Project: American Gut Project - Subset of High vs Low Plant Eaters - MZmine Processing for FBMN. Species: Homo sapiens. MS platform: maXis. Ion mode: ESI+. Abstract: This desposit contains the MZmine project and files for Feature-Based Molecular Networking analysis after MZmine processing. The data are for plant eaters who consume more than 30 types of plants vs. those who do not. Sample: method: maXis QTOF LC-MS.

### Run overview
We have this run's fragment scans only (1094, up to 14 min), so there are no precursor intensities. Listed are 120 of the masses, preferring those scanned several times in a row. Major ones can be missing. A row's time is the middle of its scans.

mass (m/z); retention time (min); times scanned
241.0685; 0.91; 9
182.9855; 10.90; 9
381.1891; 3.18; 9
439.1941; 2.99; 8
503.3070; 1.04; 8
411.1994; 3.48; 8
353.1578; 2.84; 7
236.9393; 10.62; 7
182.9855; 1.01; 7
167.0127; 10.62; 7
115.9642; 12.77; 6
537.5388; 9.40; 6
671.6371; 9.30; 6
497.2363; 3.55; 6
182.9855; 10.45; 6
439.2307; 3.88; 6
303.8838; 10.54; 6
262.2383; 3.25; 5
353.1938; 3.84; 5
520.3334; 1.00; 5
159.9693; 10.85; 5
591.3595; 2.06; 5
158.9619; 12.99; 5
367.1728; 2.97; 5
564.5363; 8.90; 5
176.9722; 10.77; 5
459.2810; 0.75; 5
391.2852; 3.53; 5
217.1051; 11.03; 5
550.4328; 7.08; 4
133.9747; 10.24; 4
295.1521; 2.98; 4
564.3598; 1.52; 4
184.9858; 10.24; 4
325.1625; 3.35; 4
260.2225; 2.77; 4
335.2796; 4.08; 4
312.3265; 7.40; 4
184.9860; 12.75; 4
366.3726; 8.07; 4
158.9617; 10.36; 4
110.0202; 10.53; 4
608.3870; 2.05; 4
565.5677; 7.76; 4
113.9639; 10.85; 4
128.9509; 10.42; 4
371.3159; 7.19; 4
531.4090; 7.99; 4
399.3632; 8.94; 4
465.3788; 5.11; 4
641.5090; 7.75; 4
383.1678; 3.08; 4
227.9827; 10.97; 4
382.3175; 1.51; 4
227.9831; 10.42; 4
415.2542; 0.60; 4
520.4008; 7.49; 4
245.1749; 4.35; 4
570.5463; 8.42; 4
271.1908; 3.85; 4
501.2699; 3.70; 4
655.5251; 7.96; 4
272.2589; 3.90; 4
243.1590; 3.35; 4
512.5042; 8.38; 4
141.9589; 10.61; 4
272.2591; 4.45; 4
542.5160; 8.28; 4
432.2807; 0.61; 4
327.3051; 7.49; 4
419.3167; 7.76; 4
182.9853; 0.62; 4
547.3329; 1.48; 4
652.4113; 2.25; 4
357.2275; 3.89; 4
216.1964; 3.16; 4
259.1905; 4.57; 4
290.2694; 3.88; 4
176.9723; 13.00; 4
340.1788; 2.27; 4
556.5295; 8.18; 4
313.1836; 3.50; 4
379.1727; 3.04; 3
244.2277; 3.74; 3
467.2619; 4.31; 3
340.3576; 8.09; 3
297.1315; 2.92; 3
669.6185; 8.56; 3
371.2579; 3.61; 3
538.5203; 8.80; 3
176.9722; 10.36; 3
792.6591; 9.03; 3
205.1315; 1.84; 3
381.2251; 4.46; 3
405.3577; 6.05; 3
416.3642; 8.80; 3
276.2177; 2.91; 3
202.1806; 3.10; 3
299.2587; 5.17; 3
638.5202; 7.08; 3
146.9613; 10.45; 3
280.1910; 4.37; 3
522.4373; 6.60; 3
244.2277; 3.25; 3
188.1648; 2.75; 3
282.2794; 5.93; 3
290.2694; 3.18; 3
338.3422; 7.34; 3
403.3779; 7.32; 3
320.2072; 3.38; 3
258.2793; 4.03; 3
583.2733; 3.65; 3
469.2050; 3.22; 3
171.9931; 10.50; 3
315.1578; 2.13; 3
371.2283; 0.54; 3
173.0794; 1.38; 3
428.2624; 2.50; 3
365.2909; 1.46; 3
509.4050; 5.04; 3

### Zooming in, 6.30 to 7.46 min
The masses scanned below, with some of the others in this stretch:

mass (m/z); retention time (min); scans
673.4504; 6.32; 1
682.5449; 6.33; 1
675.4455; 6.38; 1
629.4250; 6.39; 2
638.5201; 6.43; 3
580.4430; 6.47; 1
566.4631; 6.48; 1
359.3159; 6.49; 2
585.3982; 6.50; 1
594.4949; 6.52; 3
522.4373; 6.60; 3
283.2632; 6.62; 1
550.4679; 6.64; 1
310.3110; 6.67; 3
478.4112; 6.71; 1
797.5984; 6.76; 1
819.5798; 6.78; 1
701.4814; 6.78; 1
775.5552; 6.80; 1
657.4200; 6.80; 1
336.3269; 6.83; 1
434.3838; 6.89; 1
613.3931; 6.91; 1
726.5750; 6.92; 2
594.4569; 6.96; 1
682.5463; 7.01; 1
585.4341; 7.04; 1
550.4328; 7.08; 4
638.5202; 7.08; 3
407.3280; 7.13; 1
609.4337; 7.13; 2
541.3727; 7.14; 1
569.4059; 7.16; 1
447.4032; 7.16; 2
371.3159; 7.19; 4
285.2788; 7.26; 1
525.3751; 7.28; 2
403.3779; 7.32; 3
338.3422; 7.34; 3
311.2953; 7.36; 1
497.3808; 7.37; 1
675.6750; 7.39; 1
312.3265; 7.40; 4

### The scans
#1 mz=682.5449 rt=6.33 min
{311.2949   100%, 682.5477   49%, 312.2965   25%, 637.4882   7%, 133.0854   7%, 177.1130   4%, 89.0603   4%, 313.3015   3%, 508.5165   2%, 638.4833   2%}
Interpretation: Assigned product ions: 637.4882 C34H69O10+, 311.2949 C20H39O2+. [M+NH4]+ of C36H72O10; a weak lead is CCCCCCCCCCCCCCCCCC(=O)OCCOCCOCCOCCOCCOCCOCCOCCOCC or something close to it. (p = 0.68)

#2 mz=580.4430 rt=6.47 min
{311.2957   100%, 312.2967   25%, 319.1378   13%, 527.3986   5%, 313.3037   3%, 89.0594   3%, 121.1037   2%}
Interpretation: Assigned ions: 319.1378 C14H23O8+, 311.2957 C20H39O2+. [M+NH4]+ of C30H58O9; a weak lead is CCCCCCCCCCCCCCCCCC(=O)OCCOCCOCCOCCOCCOCC(=O)O or something close to it. (p = 0.68)

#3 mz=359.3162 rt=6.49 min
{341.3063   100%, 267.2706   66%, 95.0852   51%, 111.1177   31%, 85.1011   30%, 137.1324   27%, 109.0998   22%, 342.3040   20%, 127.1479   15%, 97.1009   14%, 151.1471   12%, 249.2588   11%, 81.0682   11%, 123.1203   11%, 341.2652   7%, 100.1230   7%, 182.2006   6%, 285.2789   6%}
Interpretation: Neutral losses: H2O to 341.3063. Fragment formulas: 341.3063 C21H41O3+, 111.1177 C8H15+, 95.0852 C7H11+. Likely the lipid MG 18:0 (C21H42O4, [M+H]+). (p = 0.75)

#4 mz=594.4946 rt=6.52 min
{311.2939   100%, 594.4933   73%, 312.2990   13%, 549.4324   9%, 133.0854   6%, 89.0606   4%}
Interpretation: [M+NH4]+ of C32H64O8; a weak lead is CCCCCCCCCCCCCCCCCC(=O)OCCOCCOCCOCCOCCOCCOCC or something close to it. (p = 0.62) Likely class: Fatty Acyls.

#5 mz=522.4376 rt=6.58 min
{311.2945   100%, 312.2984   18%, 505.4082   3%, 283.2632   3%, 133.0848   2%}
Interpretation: The ion is C28H60NO7+. Much of the strong signal is not assigned to this ion.

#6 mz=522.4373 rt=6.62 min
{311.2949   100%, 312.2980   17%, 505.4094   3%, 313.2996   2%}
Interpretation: The ion is C28H60NO7+. Much of the strong signal is not assigned to this ion.

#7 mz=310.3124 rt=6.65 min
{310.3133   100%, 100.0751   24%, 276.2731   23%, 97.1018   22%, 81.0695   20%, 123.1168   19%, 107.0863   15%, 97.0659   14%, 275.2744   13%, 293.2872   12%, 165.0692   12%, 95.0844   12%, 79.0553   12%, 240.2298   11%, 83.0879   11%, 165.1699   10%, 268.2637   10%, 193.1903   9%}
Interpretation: Neutral losses: NH3 to 293.2872, H2O + NH3 to 275.2744. Fragments with one fitting formula: 123.1168 C9H15+, 107.0863 C8H11+, 97.1018 C7H13+, 81.0695 C6H9+. No confident formula. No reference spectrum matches.

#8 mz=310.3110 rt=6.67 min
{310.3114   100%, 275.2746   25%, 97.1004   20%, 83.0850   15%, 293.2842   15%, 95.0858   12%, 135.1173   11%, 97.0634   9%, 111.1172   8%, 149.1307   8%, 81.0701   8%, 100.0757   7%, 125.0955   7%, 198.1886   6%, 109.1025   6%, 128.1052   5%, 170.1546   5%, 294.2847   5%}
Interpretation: Neutral losses: NH3 to 293.2842, H2O + NH3 to 275.2746. Fragment formulas: 275.2746 C20H35+, 97.1004 C7H13+, 83.0850 C6H11+. Likely the lipid FA 20:1 amide (C20H39NO, [M+H]+). (p = 0.83)

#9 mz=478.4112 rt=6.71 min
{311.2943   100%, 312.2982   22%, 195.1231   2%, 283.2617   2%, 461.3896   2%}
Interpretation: The ion is C26H56NO6+. Much of the strong signal is not assigned to this ion.

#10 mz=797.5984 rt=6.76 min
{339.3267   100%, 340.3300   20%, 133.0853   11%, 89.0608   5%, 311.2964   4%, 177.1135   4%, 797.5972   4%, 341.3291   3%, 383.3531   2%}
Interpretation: Peaks explained: 339.3267 C22H43O2+, 133.0853 C6H13O3+. Ion formula probably C42H85O13+. (p = 0.83)

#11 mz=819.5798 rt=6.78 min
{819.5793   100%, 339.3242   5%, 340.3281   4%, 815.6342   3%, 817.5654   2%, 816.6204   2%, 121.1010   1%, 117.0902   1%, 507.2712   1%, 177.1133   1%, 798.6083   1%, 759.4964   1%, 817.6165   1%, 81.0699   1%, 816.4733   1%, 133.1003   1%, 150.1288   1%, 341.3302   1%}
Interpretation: Ion formula probably C42H84NaO13+. Another ion of the same compound would help confirm this.

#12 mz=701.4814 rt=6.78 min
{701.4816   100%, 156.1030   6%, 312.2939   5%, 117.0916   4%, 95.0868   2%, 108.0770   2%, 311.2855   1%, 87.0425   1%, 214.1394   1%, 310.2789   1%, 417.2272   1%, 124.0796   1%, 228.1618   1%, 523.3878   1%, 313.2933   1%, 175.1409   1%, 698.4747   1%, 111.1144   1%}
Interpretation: Ion formula probably C36H70NaO11+. This scan alone may not settle the call.

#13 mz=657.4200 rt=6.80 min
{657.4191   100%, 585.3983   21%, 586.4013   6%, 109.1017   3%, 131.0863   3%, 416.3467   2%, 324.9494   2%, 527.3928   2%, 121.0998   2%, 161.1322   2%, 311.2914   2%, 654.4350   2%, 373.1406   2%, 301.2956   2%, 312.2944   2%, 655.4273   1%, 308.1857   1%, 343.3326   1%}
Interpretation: Fragments with one fitting formula: 161.1322 C12H17+, 131.0863 C10H11+, 109.1017 C8H13+. No confident formula. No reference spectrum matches.

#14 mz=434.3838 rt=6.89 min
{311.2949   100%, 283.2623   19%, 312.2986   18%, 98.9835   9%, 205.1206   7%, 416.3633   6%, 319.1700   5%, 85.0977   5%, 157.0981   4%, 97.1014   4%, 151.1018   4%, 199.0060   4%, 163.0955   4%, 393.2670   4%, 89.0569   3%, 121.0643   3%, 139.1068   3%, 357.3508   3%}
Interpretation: C24H52NO5+; most likely C24H48O5 as [M+NH4]+. No structure assigned. Much of the strong signal is not assigned to this ion.

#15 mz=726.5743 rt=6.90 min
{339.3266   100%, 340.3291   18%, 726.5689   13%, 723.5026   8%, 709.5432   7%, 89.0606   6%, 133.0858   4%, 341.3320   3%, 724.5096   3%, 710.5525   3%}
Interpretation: Fragment formulas: 709.5432 C38H77O11+, 339.3266 C22H43O2+. C38H80NO11+; most likely C38H76O11 as [M+NH4]+. No structure assigned. (p = 0.77).
Candidates for C38H76O11 [M+NH4]+, with the chance of each:
  CCCCCCCCC=CCCCCCCCCOCCOCCOCCOCCOCCOCCOCCOCCOCCOCCO, p=23%
  CCCCCCCCCCCCCCCCCCCC(=O)OCCOCCOCCOCCOCCOCCOCCOCCOCCO (in silico), p=11%
  none of these, p=66%

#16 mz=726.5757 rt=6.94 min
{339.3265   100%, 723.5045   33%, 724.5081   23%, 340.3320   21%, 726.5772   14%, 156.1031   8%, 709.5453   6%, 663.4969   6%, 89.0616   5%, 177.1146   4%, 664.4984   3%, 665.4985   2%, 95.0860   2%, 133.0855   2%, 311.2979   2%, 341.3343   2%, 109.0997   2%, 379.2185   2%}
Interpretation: Assigned ions: 709.5453 C38H77O11+, 339.3265 C22H43O2+. C38H80NO11+; most likely C38H76O11 as [M+NH4]+. No structure assigned. (p = 0.73).
Candidates for C38H76O11 [M+NH4]+, with the chance of each:
  CCCCCCCCC=CCCCCCCCCOCCOCCOCCOCCOCCOCCOCCOCCOCCOCCO, p=23%
  CCCCCCCCCCCCCCCCCCCC(=O)OCCOCCOCCOCCOCCOCCOCCOCCOCCO (in silico), p=11%
  none of these, p=66%

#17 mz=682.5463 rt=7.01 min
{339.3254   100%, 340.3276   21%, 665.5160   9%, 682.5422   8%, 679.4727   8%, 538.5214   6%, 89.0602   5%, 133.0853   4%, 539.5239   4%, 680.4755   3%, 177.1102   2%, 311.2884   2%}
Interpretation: C36H76NO10+; most likely C36H72O10 as [M+NH4]+. No structure assigned. Another ion of the same compound would help confirm this. (p = 0.73)

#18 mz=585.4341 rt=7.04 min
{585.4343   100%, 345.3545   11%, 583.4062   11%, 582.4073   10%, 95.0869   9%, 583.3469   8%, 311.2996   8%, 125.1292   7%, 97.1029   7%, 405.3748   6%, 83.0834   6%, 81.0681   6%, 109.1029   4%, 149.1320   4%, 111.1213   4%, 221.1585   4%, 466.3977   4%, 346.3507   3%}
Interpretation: Fragments with one fitting formula: 149.1320 C11H17+. No confident formula. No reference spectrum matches.

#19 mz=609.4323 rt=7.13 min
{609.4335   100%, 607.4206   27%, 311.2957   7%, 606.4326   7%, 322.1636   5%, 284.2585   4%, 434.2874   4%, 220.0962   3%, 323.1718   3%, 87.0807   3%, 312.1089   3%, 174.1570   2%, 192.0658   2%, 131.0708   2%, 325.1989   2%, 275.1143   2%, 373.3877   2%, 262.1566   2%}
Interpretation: Fragments with one fitting formula: 131.0708 C6H11O3+, 87.0807 C5H11O+. No confident formula. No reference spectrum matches.

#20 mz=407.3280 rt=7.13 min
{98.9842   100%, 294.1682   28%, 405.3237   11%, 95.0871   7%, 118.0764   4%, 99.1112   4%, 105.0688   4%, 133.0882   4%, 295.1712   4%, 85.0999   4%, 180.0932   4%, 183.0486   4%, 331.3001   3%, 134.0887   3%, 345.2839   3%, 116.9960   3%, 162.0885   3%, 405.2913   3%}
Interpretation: C22H48O4P+; most likely C22H47O4P as [M+H]+. No structure assigned. (p = 0.86).
Candidates for C22H47O4P [M+H]+, with the chance of each:
  diheptyl octyl phosphate, CCCCCCCCOP(=O)(OCCCCCCC)OCCCCCCC, p=7%
  bis(9-methyldecyl) hydrogen phosphate, CC(C)CCCCCCCCOP(=O)(O)OCCCCCCCCC(C)C, p=5%
  diundecyl hydrogen phosphate, CCCCCCCCCCCOP(=O)(O)OCCCCCCCCCCC, p=5%
  none of these, p=83%

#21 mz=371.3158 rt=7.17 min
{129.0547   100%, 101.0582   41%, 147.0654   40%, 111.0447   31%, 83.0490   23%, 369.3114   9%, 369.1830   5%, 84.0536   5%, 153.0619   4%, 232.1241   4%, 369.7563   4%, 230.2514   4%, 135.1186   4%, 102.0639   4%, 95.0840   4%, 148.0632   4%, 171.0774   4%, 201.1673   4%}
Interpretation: [M+H]+ of C22H42O4, probably Di(2-ethylhexyl) adipate, CCCCC(CC)COC(=O)CCCCC(=O)OCC(CC)CCCC. (p = 0.81). Likely class: Fatty Acyls. This scan alone may not settle the call.
Candidates for C22H42O4 [M+H]+, with the chance of each:
  Di(2-ethylhexyl) adipate, CCCCC(CC)COC(=O)CCCCC(=O)OCC(CC)CCCC, p=81%
  none of these, p=19%

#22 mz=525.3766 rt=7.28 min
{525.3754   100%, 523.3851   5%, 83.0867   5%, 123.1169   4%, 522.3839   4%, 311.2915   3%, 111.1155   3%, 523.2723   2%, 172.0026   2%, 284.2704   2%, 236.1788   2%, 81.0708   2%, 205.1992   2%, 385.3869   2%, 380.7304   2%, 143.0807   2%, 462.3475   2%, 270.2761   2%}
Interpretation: The ion is C28H54NaO7+. Another ion of the same compound would help confirm this.

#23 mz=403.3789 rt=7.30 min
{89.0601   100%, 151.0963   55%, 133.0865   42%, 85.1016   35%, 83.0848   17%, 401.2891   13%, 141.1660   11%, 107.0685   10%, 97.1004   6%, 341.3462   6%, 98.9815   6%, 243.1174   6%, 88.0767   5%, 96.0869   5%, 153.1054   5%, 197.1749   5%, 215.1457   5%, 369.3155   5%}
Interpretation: Fragment formulas: 151.0963 C6H15O4+, 85.1016 C6H13+, 83.0848 C6H11+. [M+H]+ of C24H50O4; a weak lead is 2-[2-(2-octadecoxyethoxy)ethoxy]ethanol, CCCCCCCCCCCCCCCCCCOCCOCCOCCO or something close to it. (p = 0.56) Likely class: Organooxygen compounds.

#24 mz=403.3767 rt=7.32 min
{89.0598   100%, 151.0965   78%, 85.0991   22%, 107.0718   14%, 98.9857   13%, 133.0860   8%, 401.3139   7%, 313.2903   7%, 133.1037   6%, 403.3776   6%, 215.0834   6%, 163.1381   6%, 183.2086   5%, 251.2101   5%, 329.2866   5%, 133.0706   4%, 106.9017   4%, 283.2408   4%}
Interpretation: C24H51O4+; most likely C24H50O4 as [M+H]+. No structure assigned. This scan alone may not settle the call. (p = 0.82).
Candidates for C24H50O4 [M+H]+, with the chance of each:
  2-[2-(2-octadecoxyethoxy)ethoxy]ethanol, CCCCCCCCCCCCCCCCCCOCCOCCOCCO, p=31%
  none of these, p=69%

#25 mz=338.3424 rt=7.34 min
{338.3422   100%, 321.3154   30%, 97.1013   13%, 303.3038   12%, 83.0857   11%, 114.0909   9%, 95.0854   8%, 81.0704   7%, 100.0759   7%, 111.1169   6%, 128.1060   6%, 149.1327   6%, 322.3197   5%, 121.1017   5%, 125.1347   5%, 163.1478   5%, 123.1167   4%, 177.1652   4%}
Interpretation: Neutral losses: NH3 to 321.3154. Peaks explained: 321.3154 C22H41O+, 97.1013 C7H13+. A weak lead: FA 22:1 amide, C22H43NO, [M+H]+. (p = 0.50)

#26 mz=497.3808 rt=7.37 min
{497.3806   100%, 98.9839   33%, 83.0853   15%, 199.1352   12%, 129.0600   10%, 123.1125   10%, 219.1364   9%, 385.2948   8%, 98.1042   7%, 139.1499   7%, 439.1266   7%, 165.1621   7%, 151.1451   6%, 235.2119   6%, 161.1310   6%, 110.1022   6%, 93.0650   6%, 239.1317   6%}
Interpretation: Fragments with one fitting formula: 83.0853 C6H11+. No confident formula. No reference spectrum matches.

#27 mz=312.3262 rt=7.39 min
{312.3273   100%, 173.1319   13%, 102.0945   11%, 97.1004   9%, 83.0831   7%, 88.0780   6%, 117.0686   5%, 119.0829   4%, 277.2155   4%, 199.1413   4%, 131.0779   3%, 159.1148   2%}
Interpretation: The ion is C20H42NO+. This scan alone may not settle the call.

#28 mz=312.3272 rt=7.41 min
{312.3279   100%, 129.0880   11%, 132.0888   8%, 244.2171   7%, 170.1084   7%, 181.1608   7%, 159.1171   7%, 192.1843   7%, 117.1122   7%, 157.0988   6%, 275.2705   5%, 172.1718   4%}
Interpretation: Ion formula probably C20H42NO+. This scan alone may not settle the call.

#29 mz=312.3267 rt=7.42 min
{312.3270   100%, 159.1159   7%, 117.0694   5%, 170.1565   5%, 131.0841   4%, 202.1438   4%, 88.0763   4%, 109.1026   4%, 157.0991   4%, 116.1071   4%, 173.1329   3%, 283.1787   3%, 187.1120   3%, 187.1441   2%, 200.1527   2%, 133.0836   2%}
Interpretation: The ion is C20H42NO+. This scan alone may not settle the call.

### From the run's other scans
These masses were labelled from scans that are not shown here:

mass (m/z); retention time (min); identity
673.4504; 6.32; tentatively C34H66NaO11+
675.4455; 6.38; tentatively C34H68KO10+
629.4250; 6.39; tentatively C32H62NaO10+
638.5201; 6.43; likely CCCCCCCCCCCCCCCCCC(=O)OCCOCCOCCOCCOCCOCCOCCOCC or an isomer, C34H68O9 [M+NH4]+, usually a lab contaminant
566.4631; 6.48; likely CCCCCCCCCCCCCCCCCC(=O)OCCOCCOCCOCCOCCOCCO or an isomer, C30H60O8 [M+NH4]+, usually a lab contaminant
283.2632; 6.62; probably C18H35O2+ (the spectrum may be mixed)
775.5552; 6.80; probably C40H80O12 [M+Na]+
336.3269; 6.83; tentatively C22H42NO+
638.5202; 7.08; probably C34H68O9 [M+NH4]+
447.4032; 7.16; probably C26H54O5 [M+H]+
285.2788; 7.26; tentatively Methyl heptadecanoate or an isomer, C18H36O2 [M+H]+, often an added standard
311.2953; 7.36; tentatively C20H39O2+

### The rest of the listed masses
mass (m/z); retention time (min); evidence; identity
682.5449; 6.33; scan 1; tentatively CCCCCCCCCCCCCCCCCC(=O)OCCOCCOCCOCCOCCOCCOCCOCCOCC or an isomer, C36H72O10 [M+NH4]+, usually a lab contaminant
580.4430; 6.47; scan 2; tentatively CCCCCCCCCCCCCCCCCC(=O)OCCOCCOCCOCCOCCOCC(=O)O or an isomer, C30H58O9 [M+NH4]+, usually a lab contaminant
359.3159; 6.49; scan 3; likely MG 18:0, C21H42O4 [M+H]+
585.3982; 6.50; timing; probably [M+Na]+ of the molecule that gives 580.4430 (C30H58O9), usually a lab contaminant
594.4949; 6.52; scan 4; tentatively CCCCCCCCCCCCCCCCCC(=O)OCCOCCOCCOCCOCCOCCOCC or an isomer, C32H64O8 [M+NH4]+, usually a lab contaminant
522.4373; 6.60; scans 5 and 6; probably C28H60NO7+ (the spectrum may be mixed)
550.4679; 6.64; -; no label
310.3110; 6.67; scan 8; likely FA 20:1 amide, C20H39NO [M+H]+, usually a lab contaminant
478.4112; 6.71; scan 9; probably C26H56NO6+ (the spectrum may be mixed)
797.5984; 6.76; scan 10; tentatively C42H85O13+
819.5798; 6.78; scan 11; tentatively C42H84NaO13+
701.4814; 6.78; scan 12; tentatively C36H70NaO11+
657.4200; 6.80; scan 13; no label
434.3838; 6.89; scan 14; probably C24H48O5 [M+NH4]+ (the spectrum may be mixed)
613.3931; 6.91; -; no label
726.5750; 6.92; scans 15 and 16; probably C38H76O11 [M+NH4]+
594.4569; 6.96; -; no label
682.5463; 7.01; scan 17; probably C36H72O10 [M+NH4]+
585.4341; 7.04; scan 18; no label
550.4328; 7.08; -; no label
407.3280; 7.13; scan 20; probably C22H47O4P [M+H]+
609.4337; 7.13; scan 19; no label
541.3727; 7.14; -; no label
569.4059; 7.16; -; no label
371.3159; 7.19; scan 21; likely Di(2-ethylhexyl) adipate, C22H42O4 [M+H]+, usually a lab contaminant
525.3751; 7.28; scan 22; probably C28H54NaO7+
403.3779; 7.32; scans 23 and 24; tentatively 2-[2-(2-octadecoxyethoxy)ethoxy]ethanol or an isomer, C24H50O4 [M+H]+, usually a lab contaminant
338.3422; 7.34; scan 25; tentatively FA 22:1 amide, C22H43NO [M+H]+, usually a lab contaminant
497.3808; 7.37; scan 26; no label
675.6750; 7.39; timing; probably [2M+H]+ of the molecule that gives 338.3422 (tentatively FA 22:1 amide), usually a lab contaminant
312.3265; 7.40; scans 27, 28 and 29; probably C20H42NO+

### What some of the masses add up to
- At 6.47 min, 2 masses probably come from one molecule, tentatively CCCCCCCCCCCCCCCCCC(=O)OCCOCCOCCOCCOCCOCC(=O)O or an isomer (C30H58O9), usually a lab contaminant: 580.4430 [M+NH4]+ and 585.3982 [M+Na]+.
- At 7.34 min, 2 masses probably come from one molecule, tentatively FA 22:1 amide (C22H43NO), usually a lab contaminant: 338.3422 [M+H]+ and 675.6750 [2M+H]+.